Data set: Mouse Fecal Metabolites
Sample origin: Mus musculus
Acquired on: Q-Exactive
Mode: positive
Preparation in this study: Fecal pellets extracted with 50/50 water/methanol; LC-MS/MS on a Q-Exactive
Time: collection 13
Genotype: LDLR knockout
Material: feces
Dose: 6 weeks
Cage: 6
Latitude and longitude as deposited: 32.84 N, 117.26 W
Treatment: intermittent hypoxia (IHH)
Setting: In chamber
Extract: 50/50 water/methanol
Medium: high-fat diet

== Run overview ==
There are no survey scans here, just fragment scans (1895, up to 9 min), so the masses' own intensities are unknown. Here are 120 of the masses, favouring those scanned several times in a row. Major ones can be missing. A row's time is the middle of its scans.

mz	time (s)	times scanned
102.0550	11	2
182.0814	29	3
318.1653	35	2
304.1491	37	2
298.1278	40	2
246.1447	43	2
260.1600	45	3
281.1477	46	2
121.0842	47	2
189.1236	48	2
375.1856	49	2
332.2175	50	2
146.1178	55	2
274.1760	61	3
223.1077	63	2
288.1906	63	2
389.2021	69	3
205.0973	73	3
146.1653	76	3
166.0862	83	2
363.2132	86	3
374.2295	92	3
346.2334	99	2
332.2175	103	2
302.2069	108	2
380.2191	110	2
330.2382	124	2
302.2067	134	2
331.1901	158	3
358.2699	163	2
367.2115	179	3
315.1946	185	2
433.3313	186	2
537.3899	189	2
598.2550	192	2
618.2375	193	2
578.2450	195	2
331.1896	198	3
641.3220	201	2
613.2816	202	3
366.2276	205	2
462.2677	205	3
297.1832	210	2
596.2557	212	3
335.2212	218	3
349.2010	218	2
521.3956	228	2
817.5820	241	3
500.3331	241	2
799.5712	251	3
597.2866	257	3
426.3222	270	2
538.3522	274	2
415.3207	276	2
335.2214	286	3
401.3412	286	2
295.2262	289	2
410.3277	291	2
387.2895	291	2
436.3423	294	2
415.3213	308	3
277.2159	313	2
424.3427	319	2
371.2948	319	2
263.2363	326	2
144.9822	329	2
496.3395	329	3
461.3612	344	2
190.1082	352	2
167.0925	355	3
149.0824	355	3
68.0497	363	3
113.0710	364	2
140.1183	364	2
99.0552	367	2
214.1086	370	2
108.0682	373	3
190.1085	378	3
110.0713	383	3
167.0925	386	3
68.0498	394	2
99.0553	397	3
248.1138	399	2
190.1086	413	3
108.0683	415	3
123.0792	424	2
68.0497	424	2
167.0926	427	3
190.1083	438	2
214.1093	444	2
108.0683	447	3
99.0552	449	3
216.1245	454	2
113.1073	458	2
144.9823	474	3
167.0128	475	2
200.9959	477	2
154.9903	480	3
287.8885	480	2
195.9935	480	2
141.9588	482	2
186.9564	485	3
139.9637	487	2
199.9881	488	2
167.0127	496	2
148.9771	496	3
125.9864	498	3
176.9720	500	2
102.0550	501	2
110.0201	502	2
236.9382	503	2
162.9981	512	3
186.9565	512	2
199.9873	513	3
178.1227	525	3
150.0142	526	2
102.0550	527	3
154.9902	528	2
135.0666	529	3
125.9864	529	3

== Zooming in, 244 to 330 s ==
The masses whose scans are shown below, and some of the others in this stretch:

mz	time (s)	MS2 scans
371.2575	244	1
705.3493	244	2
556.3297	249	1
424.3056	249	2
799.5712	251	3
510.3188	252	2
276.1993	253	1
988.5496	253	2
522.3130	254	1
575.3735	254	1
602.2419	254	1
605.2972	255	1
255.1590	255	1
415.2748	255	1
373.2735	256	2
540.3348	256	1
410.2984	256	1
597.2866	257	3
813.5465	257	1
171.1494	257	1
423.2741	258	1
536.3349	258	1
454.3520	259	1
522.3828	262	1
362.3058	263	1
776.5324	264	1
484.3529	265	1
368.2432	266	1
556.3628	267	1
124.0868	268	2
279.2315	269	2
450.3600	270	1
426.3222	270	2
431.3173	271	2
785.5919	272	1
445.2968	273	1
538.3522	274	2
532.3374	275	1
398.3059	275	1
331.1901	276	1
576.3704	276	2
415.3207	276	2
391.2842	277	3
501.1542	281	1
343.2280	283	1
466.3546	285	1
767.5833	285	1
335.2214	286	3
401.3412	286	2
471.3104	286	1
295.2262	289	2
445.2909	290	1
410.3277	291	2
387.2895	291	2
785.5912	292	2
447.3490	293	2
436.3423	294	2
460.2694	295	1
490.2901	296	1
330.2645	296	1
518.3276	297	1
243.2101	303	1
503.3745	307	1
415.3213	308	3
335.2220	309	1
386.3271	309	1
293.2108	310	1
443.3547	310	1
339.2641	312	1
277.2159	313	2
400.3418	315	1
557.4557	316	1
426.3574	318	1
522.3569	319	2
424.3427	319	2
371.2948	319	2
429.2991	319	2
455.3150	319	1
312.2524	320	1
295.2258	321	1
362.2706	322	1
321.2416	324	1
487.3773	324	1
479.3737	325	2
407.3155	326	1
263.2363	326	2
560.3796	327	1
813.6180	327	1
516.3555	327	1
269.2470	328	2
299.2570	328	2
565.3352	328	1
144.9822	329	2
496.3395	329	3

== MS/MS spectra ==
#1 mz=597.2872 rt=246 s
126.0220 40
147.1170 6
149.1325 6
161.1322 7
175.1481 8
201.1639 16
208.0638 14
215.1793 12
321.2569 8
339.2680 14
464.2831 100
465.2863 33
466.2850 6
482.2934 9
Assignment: [M+NH4]+ of C26H45NO9S2: Taurochenodeoxycholic acid 3-sulfate, CC(CCC(=O)NCCS(=O)(=O)O)C1CCC2C3C(O)CC4CC(OS(=O)(=O)O)CCC4(C)C3CCC12C, or an isomer much like it. Likely class: Steroids and steroid derivatives.
Ranked candidates for C26H45NO9S2 [M+NH4]+: Taurochenodeoxycholic acid 3-sulfate, CC(CCC(=O)NCCS(=O)(=O)O)C1CCC2C3C(O)CC4CC(OS(=O)(=O)O)CCC4(C)C3CCC12C (0.38); Taurochenodeoxycholic acid 7-sulfate, CC(CCC(=O)NCCS(=O)(=O)O)C1CCC2C3C(OS(=O)(=O)O)CC4CC(O)CCC4(C)C3CCC12C (0.12); taurodeoxycholic acid 3-sulfate, CC(CCC(=O)NCCS(=O)(=O)O)C1CCC2C3CCC4CC(OS(=O)(=O)O)CCC4(C)C3CC(O)C12C (0.09); not listed (0.41)
Peaks: m/z 482.2934 C23H48NO5S2+ (C3HNO4 lost); m/z 339.2680 C24H35O+; m/z 215.1793 C16H23+; m/z 208.0638 C7H14NO4S+; m/z 201.1639 C15H21+; m/z 175.1481 C13H19+; m/z 161.1322 C12H17+; m/z 149.1325 C11H17+; m/z 147.1170 C11H15+; m/z 126.0220 C2H8NO3S+

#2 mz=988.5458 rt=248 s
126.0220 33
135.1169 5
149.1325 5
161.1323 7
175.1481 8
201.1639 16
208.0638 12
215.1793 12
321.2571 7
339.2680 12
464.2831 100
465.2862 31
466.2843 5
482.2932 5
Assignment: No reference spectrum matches. Formula: undetermined. By mass alone: 161.1323 C12H17+, 149.1325 C11H17+, 135.1169 C10H15+.

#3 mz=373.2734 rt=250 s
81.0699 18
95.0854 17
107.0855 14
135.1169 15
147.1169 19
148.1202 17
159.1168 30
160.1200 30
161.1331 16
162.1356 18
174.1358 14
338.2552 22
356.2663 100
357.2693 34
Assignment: Ion formula probably C24H37O3+. Much of the strong signal is not assigned to this ion.

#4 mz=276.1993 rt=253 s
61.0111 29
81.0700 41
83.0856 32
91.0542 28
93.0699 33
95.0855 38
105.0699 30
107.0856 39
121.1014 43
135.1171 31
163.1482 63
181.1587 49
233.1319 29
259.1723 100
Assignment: Ion formula probably C14H30NO2S+. This scan alone may not settle the call.
Peaks: m/z 259.1723 C14H27O2S+ (NH3 lost); m/z 181.1587 C12H21O+; m/z 163.1482 C12H19+; m/z 135.1171 C10H15+; m/z 121.1014 C9H13+; m/z 107.0856 C8H11+; m/z 105.0699 C8H9+; m/z 95.0855 C7H11+; m/z 93.0699 C7H9+; m/z 91.0542 C7H7+; m/z 83.0856 C6H11+ (C8H19NO2S lost); m/z 81.0700 C6H9+; m/z 61.0111 C2H5S+

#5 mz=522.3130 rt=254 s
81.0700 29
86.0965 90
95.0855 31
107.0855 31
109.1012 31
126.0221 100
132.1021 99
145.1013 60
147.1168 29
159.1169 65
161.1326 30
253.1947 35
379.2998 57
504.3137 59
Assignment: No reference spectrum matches. Formula: undetermined. By mass alone: 161.1326 C12H17+, 159.1169 C12H15+, 147.1168 C11H15+, 145.1013 C11H13+, 109.1012 C8H13+, 107.0855 C8H11+, 95.0855 C7H11+, 86.0965 C5H12N+, 81.0700 C6H9+.

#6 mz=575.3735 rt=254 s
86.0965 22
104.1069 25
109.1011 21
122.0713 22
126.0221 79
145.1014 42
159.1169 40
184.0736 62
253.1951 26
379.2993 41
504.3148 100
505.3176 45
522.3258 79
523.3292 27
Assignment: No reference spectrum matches. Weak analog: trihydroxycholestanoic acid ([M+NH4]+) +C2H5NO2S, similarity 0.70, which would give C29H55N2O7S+. Formula: undetermined. By mass alone: 159.1169 C12H15+, 145.1014 C11H13+, 109.1011 C8H13+, 104.1069 C5H14NO+, 86.0965 C5H12N+. Commonly read as 104.1069 (choline), though other structures fit.

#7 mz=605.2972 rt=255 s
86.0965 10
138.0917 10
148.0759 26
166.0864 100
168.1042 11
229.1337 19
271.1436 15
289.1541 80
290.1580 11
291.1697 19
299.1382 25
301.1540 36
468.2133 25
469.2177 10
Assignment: Ion C33H41N4O7+, likely [M+H]+ of C33H40N4O7; structure open. Likely class: Tetrapyrroles and derivatives.
Peaks: m/z 468.2133 C25H30N3O6+ (C8H11NO lost); m/z 301.1540 C17H21N2O3+; m/z 299.1382 C17H19N2O3+; m/z 291.1697 C16H23N2O3+; m/z 289.1541 C16H21N2O3+; m/z 271.1436 C16H19N2O2+; m/z 229.1337 C14H17N2O+; m/z 166.0864 C9H12NO2+; m/z 148.0759 C9H10NO+; m/z 138.0917 C8H12NO+; m/z 86.0965 C5H12N+

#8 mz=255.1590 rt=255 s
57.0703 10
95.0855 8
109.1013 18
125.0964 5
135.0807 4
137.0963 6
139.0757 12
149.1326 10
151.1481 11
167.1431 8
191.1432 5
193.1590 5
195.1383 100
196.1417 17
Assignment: Ion C14H23O4+, likely [M+H]+ of C14H22O4; structure open.
Peaks: m/z 195.1383 C12H19O2+ (C2H4O2 lost); m/z 193.1590 C13H21O+ (CH2O3 lost); m/z 191.1432 C13H19O+ (CH2O2 + H2O lost); m/z 167.1431 C11H19O+ (C3H4O3 lost); m/z 151.1481 C11H19+ (C3H4O4 lost); m/z 149.1326 C11H17+ (C3H6O4 lost); m/z 139.0757 C8H11O2+ (C6H12O2 lost); m/z 137.0963 C9H13O+ (C5H10O3 lost); m/z 125.0964 C8H13O+ (C6H10O3 lost); m/z 109.1013 C8H13+ (C6H10O4 lost); m/z 95.0855 C7H11+ (C7H12O4 lost); m/z 57.0703 C4H9+ (C10H14O4 lost)

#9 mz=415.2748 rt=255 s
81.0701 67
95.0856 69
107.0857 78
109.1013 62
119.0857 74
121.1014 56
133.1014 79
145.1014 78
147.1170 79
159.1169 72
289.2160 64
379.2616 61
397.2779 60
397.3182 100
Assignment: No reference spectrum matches. Formula: undetermined. By mass alone: 159.1169 C12H15+, 147.1170 C11H15+, 145.1014 C11H13+, 133.1014 C10H13+, 121.1014 C9H13+, 119.0857 C9H11+, 109.1013 C8H13+, 107.0857 C8H11+, 95.0856 C7H11+, 81.0701 C6H9+.

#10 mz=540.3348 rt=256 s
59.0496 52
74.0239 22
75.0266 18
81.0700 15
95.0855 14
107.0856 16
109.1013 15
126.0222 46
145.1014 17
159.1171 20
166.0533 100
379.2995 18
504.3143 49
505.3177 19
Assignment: Ion formula probably C29H50NO6S+.
Peaks: m/z 504.3143 C29H46NO4S+ (2 H2O lost); m/z 379.2995 C27H39O+; m/z 166.0533 C5H12NO3S+; m/z 159.1171 C12H15+; m/z 145.1014 C11H13+; m/z 126.0222 C2H8NO3S+; m/z 109.1013 C8H13+; m/z 107.0856 C8H11+; m/z 95.0855 C7H11+; m/z 81.0700 C6H9+; m/z 75.0266 C3H7S+; m/z 74.0239 C2H4NO2+; m/z 59.0496 C3H7O+

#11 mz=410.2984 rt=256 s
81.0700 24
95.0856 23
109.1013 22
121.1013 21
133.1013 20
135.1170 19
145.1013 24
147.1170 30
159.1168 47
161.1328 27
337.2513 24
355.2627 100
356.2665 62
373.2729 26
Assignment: Likely Muricholic acid, CC(CCC(=O)O)C1CCC2C3C(O)C(O)C4CC(O)CCC4(C)C3CCC12C or a close isomer (C24H40O5, [M+H]+). Likely class: Steroids and steroid derivatives. What was isolated is the M+1 isotope of that ion.

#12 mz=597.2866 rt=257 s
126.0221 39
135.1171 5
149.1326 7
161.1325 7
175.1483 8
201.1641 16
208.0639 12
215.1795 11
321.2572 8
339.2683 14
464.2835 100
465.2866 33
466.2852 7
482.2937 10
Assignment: [M+NH4]+ of C26H45NO9S2: Taurochenodeoxycholic acid 3-sulfate, CC(CCC(=O)NCCS(=O)(=O)O)C1CCC2C3C(O)CC4CC(OS(=O)(=O)O)CCC4(C)C3CCC12C, or an isomer much like it.
Ranked candidates for C26H45NO9S2 [M+NH4]+: Taurochenodeoxycholic acid 3-sulfate, CC(CCC(=O)NCCS(=O)(=O)O)C1CCC2C3C(O)CC4CC(OS(=O)(=O)O)CCC4(C)C3CCC12C (0.38); Taurochenodeoxycholic acid 7-sulfate, CC(CCC(=O)NCCS(=O)(=O)O)C1CCC2C3C(OS(=O)(=O)O)CC4CC(O)CCC4(C)C3CCC12C (0.12); taurodeoxycholic acid 3-sulfate, CC(CCC(=O)NCCS(=O)(=O)O)C1CCC2C3CCC4CC(OS(=O)(=O)O)CCC4(C)C3CC(O)C12C (0.09); not listed (0.41)
Peaks: m/z 482.2937 C23H48NO5S2+ (C3HNO4 lost); m/z 339.2683 C24H35O+; m/z 215.1795 C16H23+; m/z 208.0639 C7H14NO4S+; m/z 201.1641 C15H21+; m/z 175.1483 C13H19+; m/z 161.1325 C12H17+; m/z 149.1326 C11H17+; m/z 135.1171 C10H15+; m/z 126.0221 C2H8NO3S+

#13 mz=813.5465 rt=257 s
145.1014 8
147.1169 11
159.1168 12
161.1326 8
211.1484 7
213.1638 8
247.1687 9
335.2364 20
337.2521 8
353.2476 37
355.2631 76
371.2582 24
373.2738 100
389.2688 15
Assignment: Ion formula probably C48H77O10+. This scan alone may not settle the call.
Peaks: m/z 389.2688 C24H37O4+; m/z 373.2738 C24H37O3+; m/z 371.2582 C24H35O3+; m/z 355.2631 C24H35O2+; m/z 353.2476 C24H33O2+; m/z 337.2521 C24H33O+; m/z 335.2364 C24H31O+; m/z 247.1687 C16H23O2+; m/z 213.1638 C16H21+; m/z 211.1484 C16H19+; m/z 161.1326 C12H17+; m/z 159.1168 C12H15+; m/z 147.1169 C11H15+; m/z 145.1014 C11H13+

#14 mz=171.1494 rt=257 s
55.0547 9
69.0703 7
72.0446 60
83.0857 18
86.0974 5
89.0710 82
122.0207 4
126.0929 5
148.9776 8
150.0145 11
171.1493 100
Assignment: [M+H]+ of C9H18N2O; best candidate, uncertain: 3-Cyclohexyl-1,1-dimethylurea, CN(C)C(=O)NC1CCCCC1.
Ranked candidates for C9H18N2O [M+H]+: 3-Cyclohexyl-1,1-dimethylurea, CN(C)C(=O)NC1CCCCC1 (0.62); not listed (0.38)
Peaks: m/z 171.1493 C9H19N2O+ precursor; m/z 89.0710 C3H9N2O+ (C6H10 lost); m/z 86.0974 C5H12N+ (C4H7NO lost); m/z 83.0857 C6H11+ (C3H8N2O lost); m/z 72.0446 C3H6NO+ (C6H13N lost); m/z 69.0703 C5H9+ (C4H10N2O lost); m/z 55.0547 C4H7+ (C5H12N2O lost)

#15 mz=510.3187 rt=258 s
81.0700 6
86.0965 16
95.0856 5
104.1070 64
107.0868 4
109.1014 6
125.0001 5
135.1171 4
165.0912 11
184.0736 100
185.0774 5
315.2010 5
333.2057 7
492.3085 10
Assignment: A weak lead: LPC 16:1;O, C24H48NO8P, [M+H]+.
Peaks: m/z 492.3085 C24H47NO7P+ (H2O lost); m/z 184.0736 C5H15NO4P+; m/z 165.0912 C10H13O2+; m/z 135.1171 C10H15+; m/z 125.0001 C2H6O4P+; m/z 109.1014 C8H13+; m/z 104.1070 C5H14NO+; m/z 95.0856 C7H11+; m/z 86.0965 C5H12N+; m/z 81.0700 C6H9+

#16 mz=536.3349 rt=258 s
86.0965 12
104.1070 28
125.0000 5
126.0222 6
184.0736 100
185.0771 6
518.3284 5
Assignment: A weak lead: LPC 18:2;O, C26H50NO8P, [M+H]+.
Peaks: m/z 184.0736 C5H15NO4P+; m/z 125.0000 C2H6O4P+; m/z 104.1070 C5H14NO+; m/z 86.0965 C5H12N+

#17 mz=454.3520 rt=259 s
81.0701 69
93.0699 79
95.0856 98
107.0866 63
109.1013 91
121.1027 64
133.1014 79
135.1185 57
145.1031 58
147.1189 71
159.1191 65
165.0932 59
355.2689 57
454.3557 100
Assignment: Ion formula C26H48NO5+; adduct and structure open. This scan alone may not settle the call.

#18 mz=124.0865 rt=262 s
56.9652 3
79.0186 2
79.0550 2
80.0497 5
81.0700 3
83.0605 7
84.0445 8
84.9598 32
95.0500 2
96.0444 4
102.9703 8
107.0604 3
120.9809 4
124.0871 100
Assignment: Ion formula probably C6H10N3+. Possibly formed in the source.

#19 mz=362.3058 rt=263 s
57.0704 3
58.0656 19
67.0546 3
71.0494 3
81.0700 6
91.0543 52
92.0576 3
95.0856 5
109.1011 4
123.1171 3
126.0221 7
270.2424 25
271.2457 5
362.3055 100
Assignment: Likely C[N+](C)(CCCCCCCCCCCCCC(=O)O)Cc1ccccc1 or a close isomer (C23H40NO2, [M]+).
Peaks: m/z 362.3055 C23H40NO2+ precursor; m/z 270.2424 C16H32NO2+ (C7H8 lost); m/z 123.1171 C9H15+; m/z 109.1011 C8H13+; m/z 95.0856 C7H11+; m/z 91.0543 C7H7+; m/z 81.0700 C6H9+; m/z 71.0494 C4H7O+; m/z 67.0546 C5H7+; m/z 58.0656 C3H8N+; m/z 57.0704 C4H9+

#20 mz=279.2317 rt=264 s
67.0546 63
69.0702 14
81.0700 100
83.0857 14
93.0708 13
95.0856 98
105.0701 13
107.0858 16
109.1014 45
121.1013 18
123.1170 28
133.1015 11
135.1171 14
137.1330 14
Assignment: Ion formula C18H31O2+; adduct and structure open. Likely class: Fatty Acyls.
Peaks: m/z 137.1330 C10H17+ (C8H14O2 lost); m/z 135.1171 C10H15+ (C8H16O2 lost); m/z 133.1015 C10H13+ (C8H18O2 lost); m/z 123.1170 C9H15+ (C9H16O2 lost); m/z 121.1013 C9H13+ (C9H18O2 lost); m/z 109.1014 C8H13+ (C10H18O2 lost); m/z 107.0858 C8H11+ (C10H20O2 lost); m/z 105.0701 C8H9+ (C10H22O2 lost); m/z 95.0856 C7H11+ (C11H20O2 lost); m/z 93.0708 C7H9+ (C11H22O2 lost); m/z 83.0857 C6H11+ (C12H20O2 lost); m/z 81.0700 C6H9+ (C12H22O2 lost); m/z 69.0702 C5H9+; m/z 67.0546 C5H7+

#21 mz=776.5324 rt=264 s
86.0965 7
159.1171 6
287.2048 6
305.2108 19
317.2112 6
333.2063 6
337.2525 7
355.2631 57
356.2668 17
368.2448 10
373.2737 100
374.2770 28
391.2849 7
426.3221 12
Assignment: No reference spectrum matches. Formula: undetermined. By mass alone: 159.1171 C12H15+, 86.0965 C5H12N+.

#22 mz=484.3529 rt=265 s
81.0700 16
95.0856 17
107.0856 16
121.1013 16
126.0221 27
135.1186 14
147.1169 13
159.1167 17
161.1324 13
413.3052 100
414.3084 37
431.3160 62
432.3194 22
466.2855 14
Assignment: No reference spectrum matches. Formula: undetermined. By mass alone: 161.1324 C12H17+, 159.1167 C12H15+, 147.1169 C11H15+, 121.1013 C9H13+, 107.0856 C8H11+, 95.0856 C7H11+, 81.0700 C6H9+.

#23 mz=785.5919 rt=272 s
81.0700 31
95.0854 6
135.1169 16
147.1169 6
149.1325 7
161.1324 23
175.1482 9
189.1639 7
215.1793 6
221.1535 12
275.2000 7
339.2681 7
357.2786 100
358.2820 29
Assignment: Ion formula C48H81O8+; adduct and structure open. Likely class: Steroids and steroid derivatives.
Peaks: m/z 357.2786 C24H37O2+; m/z 339.2681 C24H35O+; m/z 275.2000 C18H27O2+; m/z 221.1535 C14H21O2+; m/z 215.1793 C16H23+; m/z 189.1639 C14H21+; m/z 175.1482 C13H19+; m/z 161.1324 C12H17+; m/z 149.1325 C11H17+; m/z 147.1169 C11H15+; m/z 135.1169 C10H15+; m/z 95.0854 C7H11+; m/z 81.0700 C6H9+

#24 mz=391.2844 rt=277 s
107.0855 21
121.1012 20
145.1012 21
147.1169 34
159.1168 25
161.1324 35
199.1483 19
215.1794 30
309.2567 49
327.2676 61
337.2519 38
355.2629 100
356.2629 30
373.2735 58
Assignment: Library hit: 12-Ketolithocholic acid; C24H38O4; [M+H]+; CC(CCC(=O)O)C1CCC2C3CCC4CC(O)CCC4(C)C3CC(=O)C12C. (Steroids and steroid derivatives).
Peaks: m/z 373.2735 C24H37O3+ (H2O lost); m/z 355.2629 C24H35O2+ (2 H2O lost); m/z 337.2519 C24H33O+ (3 H2O lost); m/z 327.2676 C23H35O+ (CH2O2 + H2O lost); m/z 309.2567 C23H33+; m/z 215.1794 C16H23+ (C8H16O4 lost); m/z 199.1483 C15H19+ (C9H20O4 lost); m/z 161.1324 C12H17+; m/z 159.1168 C12H15+; m/z 147.1169 C11H15+; m/z 145.1012 C11H13+; m/z 121.1012 C9H13+; m/z 107.0855 C8H11+

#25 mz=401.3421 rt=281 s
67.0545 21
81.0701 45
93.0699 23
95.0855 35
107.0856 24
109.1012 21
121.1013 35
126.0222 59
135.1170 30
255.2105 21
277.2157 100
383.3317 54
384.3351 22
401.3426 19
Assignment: Ion formula C27H45O2+; adduct and structure open.
Peaks: m/z 401.3426 C27H45O2+ precursor; m/z 383.3317 C27H43O+ (H2O lost); m/z 277.2157 C18H29O2+ (C9H16 lost); m/z 255.2105 C19H27+ (C8H18O2 lost); m/z 135.1170 C10H15+; m/z 121.1013 C9H13+; m/z 109.1012 C8H13+; m/z 107.0856 C8H11+; m/z 95.0855 C7H11+; m/z 93.0699 C7H9+; m/z 81.0701 C6H9+; m/z 67.0545 C5H7+

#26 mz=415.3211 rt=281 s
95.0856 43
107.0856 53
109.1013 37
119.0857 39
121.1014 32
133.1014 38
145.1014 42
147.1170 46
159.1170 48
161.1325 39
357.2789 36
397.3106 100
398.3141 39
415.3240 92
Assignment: Ion formula C27H43O3+; adduct and structure open. Likely class: Steroids and steroid derivatives.
Peaks: m/z 415.3240 C27H43O3+ precursor; m/z 397.3106 C27H41O2+ (H2O lost); m/z 357.2789 C24H37O2+ (C3H6O lost); m/z 161.1325 C12H17+; m/z 159.1170 C12H15+; m/z 147.1170 C11H15+; m/z 145.1014 C11H13+; m/z 133.1014 C10H13+; m/z 121.1014 C9H13+; m/z 119.0857 C9H11+; m/z 109.1013 C8H13+; m/z 107.0856 C8H11+; m/z 95.0856 C7H11+

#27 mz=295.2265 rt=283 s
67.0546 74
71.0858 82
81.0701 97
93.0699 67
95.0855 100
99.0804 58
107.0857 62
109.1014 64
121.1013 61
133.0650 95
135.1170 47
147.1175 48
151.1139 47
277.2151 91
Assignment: Ion C18H31O3+, likely [M+H]+ of C18H30O3; structure open.
Peaks: m/z 277.2151 C18H29O2+ (H2O lost); m/z 147.1175 C11H15+ (C7H16O3 lost); m/z 135.1170 C10H15+ (C8H16O3 lost); m/z 133.0650 C9H9O+; m/z 121.1013 C9H13+ (C9H18O3 lost); m/z 109.1014 C8H13+ (C10H18O3 lost); m/z 107.0857 C8H11+ (C10H20O3 lost); m/z 99.0804 C6H11O+ (C12H20O2 lost); m/z 95.0855 C7H11+; m/z 93.0699 C7H9+; m/z 81.0701 C6H9+; m/z 71.0858 C5H11+; m/z 67.0546 C5H7+

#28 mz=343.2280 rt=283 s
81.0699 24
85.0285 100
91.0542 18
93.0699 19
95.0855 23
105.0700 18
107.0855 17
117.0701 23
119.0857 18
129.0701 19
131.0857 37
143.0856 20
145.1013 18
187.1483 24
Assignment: Ion formula C22H31O3+; adduct and structure open.
Peaks: m/z 187.1483 C14H19+ (C8H12O3 lost); m/z 145.1013 C11H13+ (C11H18O3 lost); m/z 143.0856 C11H11+; m/z 131.0857 C10H11+; m/z 129.0701 C10H9+; m/z 119.0857 C9H11+; m/z 117.0701 C9H9+; m/z 107.0855 C8H11+; m/z 105.0700 C8H9+; m/z 95.0855 C7H11+; m/z 93.0699 C7H9+; m/z 91.0542 C7H7+; m/z 85.0285 C4H5O2+; m/z 81.0699 C6H9+

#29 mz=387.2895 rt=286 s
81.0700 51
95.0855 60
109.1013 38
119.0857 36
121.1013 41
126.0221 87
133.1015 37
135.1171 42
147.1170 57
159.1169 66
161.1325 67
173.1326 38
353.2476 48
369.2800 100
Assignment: Ion formula C25H39O3+; adduct and structure open. Likely class: Steroids and steroid derivatives.
Peaks: m/z 369.2800 C25H37O2+ (H2O lost); m/z 353.2476 C24H33O2+; m/z 173.1326 C13H17+; m/z 161.1325 C12H17+; m/z 159.1169 C12H15+; m/z 147.1170 C11H15+; m/z 135.1171 C10H15+; m/z 133.1015 C10H13+; m/z 121.1013 C9H13+; m/z 119.0857 C9H11+; m/z 109.1013 C8H13+; m/z 95.0855 C7H11+; m/z 81.0700 C6H9+

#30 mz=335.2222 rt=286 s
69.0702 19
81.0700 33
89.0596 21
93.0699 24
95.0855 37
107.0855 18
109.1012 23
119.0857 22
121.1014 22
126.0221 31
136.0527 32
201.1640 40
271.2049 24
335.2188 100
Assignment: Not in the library, but it fragments like Dihydrotestosterone (CC12CCC3C(CCC4CC(=O)CCC43C)C1CCC2O) offset by +43.9898 = +CO2. That gives C20H30O4 ([M+H]+). Treat the relationship as a lead only.
Peaks: m/z 335.2188 C20H31O4+ precursor; m/z 201.1640 C15H21+ (C5H10O4 lost); m/z 121.1014 C9H13+; m/z 119.0857 C9H11+; m/z 109.1012 C8H13+; m/z 107.0855 C8H11+; m/z 95.0855 C7H11+; m/z 93.0699 C7H9+; m/z 81.0700 C6H9+; m/z 69.0702 C5H9+

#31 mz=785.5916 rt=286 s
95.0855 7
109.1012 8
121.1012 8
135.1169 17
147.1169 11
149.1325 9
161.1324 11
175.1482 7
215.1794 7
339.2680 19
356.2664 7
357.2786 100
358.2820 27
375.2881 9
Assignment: Ion formula C48H81O8+; adduct and structure open. Likely class: Steroids and steroid derivatives.
Peaks: m/z 375.2881 C24H39O3+; m/z 357.2786 C24H37O2+; m/z 339.2680 C24H35O+; m/z 215.1794 C16H23+; m/z 175.1482 C13H19+; m/z 161.1324 C12H17+; m/z 149.1325 C11H17+; m/z 147.1169 C11H15+; m/z 135.1169 C10H15+; m/z 121.1012 C9H13+; m/z 109.1012 C8H13+; m/z 95.0855 C7H11+

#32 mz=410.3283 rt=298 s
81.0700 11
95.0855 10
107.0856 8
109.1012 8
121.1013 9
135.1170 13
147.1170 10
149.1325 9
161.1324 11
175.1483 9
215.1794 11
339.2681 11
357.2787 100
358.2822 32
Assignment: [M+NH4]+ of Deoxycholic acid (C24H40O4); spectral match. CC(CCC(=O)O)C1CCC2C3CCC4CC(O)CCC4(C)C3CC(O)C12C Ambiguous: ChenoDeoxyCholic acid (CC(CCC(=O)O)C1CCC2C3C(O)CC4CC(O)CCC4(C)C3CCC12C) fits too. Class: Lipids and lipid-like molecules / Steroids and steroid derivatives.
Peaks: m/z 357.2787 C24H37O2+ (2 H2O + NH3 lost); m/z 339.2681 C24H35O+; m/z 215.1794 C16H23+; m/z 175.1483 C13H19+; m/z 161.1324 C12H17+; m/z 149.1325 C11H17+; m/z 147.1170 C11H15+; m/z 135.1170 C10H15+; m/z 121.1013 C9H13+; m/z 109.1012 C8H13+; m/z 107.0856 C8H11+; m/z 95.0855 C7H11+; m/z 81.0700 C6H9+

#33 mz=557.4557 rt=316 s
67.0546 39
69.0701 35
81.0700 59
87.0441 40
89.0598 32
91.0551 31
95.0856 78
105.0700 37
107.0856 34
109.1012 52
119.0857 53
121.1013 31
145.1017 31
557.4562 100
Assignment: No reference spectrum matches. Formula: undetermined. By mass alone: 145.1017 C11H13+, 121.1013 C9H13+, 119.0857 C9H11+, 109.1012 C8H13+, 107.0856 C8H11+, 105.0700 C8H9+, 95.0856 C7H11+, 91.0551 C7H7+, 89.0598 C4H9O2+, 87.0441 C4H7O2+, 81.0700 C6H9+, 69.0701 C5H9+, 67.0546 C5H7+. Commonly read as 91.0551 (benzyl or tropylium), 89.0598 (polyethylene glycol unit), though other structures fit.

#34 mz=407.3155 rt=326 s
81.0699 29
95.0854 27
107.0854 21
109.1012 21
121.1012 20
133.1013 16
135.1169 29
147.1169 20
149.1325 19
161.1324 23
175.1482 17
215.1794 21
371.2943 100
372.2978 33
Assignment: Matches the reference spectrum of Methyl Deoxycholate. Formula C25H42O4, ion [M+H]+, structure COC(=O)CCC(C)C1CCC2C3CCC4CC(O)CCC4(C)C3CC(O)C12C.
Peaks: m/z 371.2943 C25H39O2+ (2 H2O lost); m/z 215.1794 C16H23+ (C9H20O4 lost); m/z 175.1482 C13H19+; m/z 161.1324 C12H17+; m/z 149.1325 C11H17+; m/z 147.1169 C11H15+; m/z 135.1169 C10H15+; m/z 133.1013 C10H13+; m/z 121.1012 C9H13+; m/z 109.1012 C8H13+; m/z 107.0854 C8H11+; m/z 95.0854 C7H11+; m/z 81.0699 C6H9+

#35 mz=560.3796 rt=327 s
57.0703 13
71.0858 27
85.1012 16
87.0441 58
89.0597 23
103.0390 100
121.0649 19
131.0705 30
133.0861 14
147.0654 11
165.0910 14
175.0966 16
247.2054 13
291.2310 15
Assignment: [M+NH4]+ of C29H50O9; a weak lead is CCCCCCCCCc1ccc(OCCOCCOCCOCCOCCOCCOCC(=O)O)cc1 or something close to it.
Ranked candidates for C29H50O9 [M+NH4]+: CCCCCCCCCc1ccc(OCCOCCOCCOCCOCCOCCOCC(=O)O)cc1 (0.36); CCC(C)CCC(CC)c1ccc(OCCOCCOCCOCCOCCOCCOCC(=O)O)cc1 (0.08); not listed (0.56)
Peaks: m/z 291.2310 C19H31O2+; m/z 247.2054 C17H27O+; m/z 175.0966 C8H15O4+; m/z 165.0910 C10H13O2+; m/z 147.0654 C6H11O4+; m/z 133.0861 C6H13O3+; m/z 131.0705 C6H11O3+; m/z 121.0649 C8H9O+; m/z 103.0390 C4H7O3+; m/z 89.0597 C4H9O2+; m/z 87.0441 C4H7O2+; m/z 85.1012 C6H13+; m/z 71.0858 C5H11+; m/z 57.0703 C4H9+

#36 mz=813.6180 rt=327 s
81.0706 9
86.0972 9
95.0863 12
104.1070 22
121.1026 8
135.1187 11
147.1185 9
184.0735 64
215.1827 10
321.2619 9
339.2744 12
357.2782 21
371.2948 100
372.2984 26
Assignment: Elutes with scan 34, and the two masses fit one molecule, C25H42O4, as [M+H]+ there and [2M+H]+ here. Going by this scan only: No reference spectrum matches. Formula: undetermined. By mass alone: 104.1070 C5H14NO+, 95.0863 C7H11+, 86.0972 C5H12N+, 81.0706 C6H9+. Commonly read as 104.1070 (choline), though other structures fit.

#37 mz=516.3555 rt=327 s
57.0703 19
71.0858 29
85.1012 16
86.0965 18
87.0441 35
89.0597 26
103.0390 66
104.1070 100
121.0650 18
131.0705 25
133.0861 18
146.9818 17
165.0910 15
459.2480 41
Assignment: Ion formula probably C27H50NO8+.
Peaks: m/z 165.0910 C10H13O2+; m/z 131.0705 C6H11O3+; m/z 121.0650 C8H9O+; m/z 103.0390 C4H7O3+; m/z 87.0441 C4H7O2+; m/z 85.1012 C6H13+; m/z 71.0858 C5H11+; m/z 57.0703 C4H9+

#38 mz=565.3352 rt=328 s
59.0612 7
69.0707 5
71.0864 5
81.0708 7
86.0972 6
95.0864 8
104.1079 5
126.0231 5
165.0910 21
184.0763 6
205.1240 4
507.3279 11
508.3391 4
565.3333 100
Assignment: Appears at about the same time as scan 35, and the two masses fit one molecule, C29H50O9, as [M+NH4]+ there and [M+Na]+ here. From this scan alone: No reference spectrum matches. Formula: undetermined. By mass alone: 104.1079 C5H14NO+, 95.0864 C7H11+, 86.0972 C5H12N+, 81.0708 C6H9+, 71.0864 C5H11+, 69.0707 C5H9+, 59.0612 C2H7N2+. Commonly read as 104.1079 (choline), though other structures fit.

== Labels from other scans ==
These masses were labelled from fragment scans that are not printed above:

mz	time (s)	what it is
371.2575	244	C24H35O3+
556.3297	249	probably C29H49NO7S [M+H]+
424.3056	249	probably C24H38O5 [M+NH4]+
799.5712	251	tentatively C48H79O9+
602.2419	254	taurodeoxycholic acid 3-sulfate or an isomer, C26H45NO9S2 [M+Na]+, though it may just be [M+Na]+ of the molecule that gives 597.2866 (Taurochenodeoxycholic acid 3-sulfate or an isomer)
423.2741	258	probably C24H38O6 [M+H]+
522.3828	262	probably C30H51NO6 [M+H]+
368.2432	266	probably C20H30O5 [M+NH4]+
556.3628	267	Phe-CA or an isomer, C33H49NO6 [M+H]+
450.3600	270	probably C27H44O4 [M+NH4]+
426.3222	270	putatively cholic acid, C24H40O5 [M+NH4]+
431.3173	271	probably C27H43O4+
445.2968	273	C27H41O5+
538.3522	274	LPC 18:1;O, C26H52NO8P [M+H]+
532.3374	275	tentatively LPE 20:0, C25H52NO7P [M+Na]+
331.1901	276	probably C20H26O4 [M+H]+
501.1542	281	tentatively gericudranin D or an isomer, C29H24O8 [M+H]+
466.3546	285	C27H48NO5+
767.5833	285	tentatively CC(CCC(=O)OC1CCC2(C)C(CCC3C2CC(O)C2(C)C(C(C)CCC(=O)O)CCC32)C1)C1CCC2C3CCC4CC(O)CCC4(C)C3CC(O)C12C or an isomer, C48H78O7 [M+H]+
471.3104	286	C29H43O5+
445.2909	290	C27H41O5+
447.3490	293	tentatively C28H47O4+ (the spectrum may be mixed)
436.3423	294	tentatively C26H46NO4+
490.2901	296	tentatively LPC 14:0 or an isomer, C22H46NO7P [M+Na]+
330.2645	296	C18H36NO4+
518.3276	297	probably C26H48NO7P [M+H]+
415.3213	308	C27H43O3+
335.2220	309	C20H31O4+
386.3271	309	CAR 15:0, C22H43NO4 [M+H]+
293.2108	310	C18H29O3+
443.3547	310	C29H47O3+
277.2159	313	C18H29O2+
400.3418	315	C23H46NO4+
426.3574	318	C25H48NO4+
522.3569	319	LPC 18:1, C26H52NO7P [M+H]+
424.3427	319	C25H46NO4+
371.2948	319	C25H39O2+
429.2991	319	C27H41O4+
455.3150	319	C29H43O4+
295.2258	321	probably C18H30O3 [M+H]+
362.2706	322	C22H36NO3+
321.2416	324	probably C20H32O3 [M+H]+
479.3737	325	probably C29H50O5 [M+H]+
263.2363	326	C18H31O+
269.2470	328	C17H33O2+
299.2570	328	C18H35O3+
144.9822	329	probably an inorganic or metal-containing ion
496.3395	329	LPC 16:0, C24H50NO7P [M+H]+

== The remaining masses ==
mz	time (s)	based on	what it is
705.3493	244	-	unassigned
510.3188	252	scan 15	tentatively LPC 16:1;O, C24H48NO8P [M+H]+
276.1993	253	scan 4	tentatively C14H30NO2S+
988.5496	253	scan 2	unassigned
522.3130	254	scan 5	unassigned
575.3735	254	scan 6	unassigned
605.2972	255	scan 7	probably C33H40N4O7 [M+H]+
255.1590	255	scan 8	probably C14H22O4 [M+H]+
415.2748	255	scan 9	unassigned
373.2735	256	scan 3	tentatively C24H37O3+ (the spectrum may be mixed)
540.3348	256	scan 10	tentatively C29H50NO6S+
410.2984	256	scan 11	perhaps an isotope peak of C24H41O5+
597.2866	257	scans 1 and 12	Taurochenodeoxycholic acid 3-sulfate or an isomer, C26H45NO9S2 [M+NH4]+
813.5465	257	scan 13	tentatively C48H77O10+
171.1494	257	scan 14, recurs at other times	tentatively 3-Cyclohexyl-1,1-dimethylurea, C9H18N2O [M+H]+ (perhaps background, or a peak's tail)
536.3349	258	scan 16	tentatively LPC 18:2;O, C26H50NO8P [M+H]+
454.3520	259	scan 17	probably C26H48NO5+
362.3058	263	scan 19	likely C[N+](C)(CCCCCCCCCCCCCC(=O)O)Cc1ccccc1 or an isomer, C23H40NO2 [M]+
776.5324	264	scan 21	unassigned
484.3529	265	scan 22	unassigned
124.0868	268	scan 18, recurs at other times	tentatively C6H10N3+ (perhaps background, or a peak's tail)
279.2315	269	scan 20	C18H31O2+
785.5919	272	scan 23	C48H81O8+
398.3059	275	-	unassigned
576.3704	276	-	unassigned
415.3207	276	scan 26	C27H43O3+
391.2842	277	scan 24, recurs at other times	putatively 12-Ketolithocholic acid, C24H38O4 [M+H]+ (perhaps background, or a peak's tail)
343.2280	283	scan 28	C22H31O3+
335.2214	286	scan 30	probably C20H30O4 [M+H]+
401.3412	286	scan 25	C27H45O2+
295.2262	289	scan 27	probably C18H30O3 [M+H]+
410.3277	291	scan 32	putatively Deoxycholic acid or an isomer, C24H40O4 [M+NH4]+
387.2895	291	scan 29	C25H39O3+
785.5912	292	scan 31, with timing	probably [2M+H]+ of the molecule that gives 410.3277 (putatively Deoxycholic acid or an isomer)
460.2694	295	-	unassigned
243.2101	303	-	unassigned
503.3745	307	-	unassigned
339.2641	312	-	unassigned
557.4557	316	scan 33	unassigned
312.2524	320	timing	probably [M+NH4]+ of the molecule that gives 295.2258 (C18H30O3)
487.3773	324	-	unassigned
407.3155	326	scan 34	putatively Methyl Deoxycholate, C25H42O4 [M+H]+
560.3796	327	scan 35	tentatively CCCCCCCCCc1ccc(OCCOCCOCCOCCOCCOCCOCC(=O)O)cc1 or an isomer, C29H50O9 [M+NH4]+, usually a lab contaminant
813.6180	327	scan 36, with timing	probably [2M+H]+ of the molecule that gives 407.3155 (putatively Methyl Deoxycholate)
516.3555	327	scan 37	tentatively C27H50NO8+
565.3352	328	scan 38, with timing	probably [M+Na]+ of the molecule that gives 560.3796 (C29H50O9), usually a lab contaminant

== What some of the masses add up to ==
- At 291 s, 2 masses probably come from one molecule, putatively Deoxycholic acid or an isomer (C24H40O4): 410.3277 [M+NH4]+ and 785.5912 [2M+H]+.
- At 321 s, 2 masses probably come from one molecule, C18H30O3: 295.2258 [M+H]+ and 312.2524 [M+NH4]+.
- At 326 s, 2 masses probably come from one molecule, putatively Methyl Deoxycholate (C25H42O4): 407.3155 [M+H]+ and 813.6180 [2M+H]+.
- At 327 s, 2 masses probably come from one molecule, tentatively CCCCCCCCCc1ccc(OCCOCCOCCOCCOCCOCCOCC(=O)O)cc1 or an isomer (C29H50O9), usually a lab contaminant: 560.3796 [M+NH4]+ and 565.3352 [M+Na]+.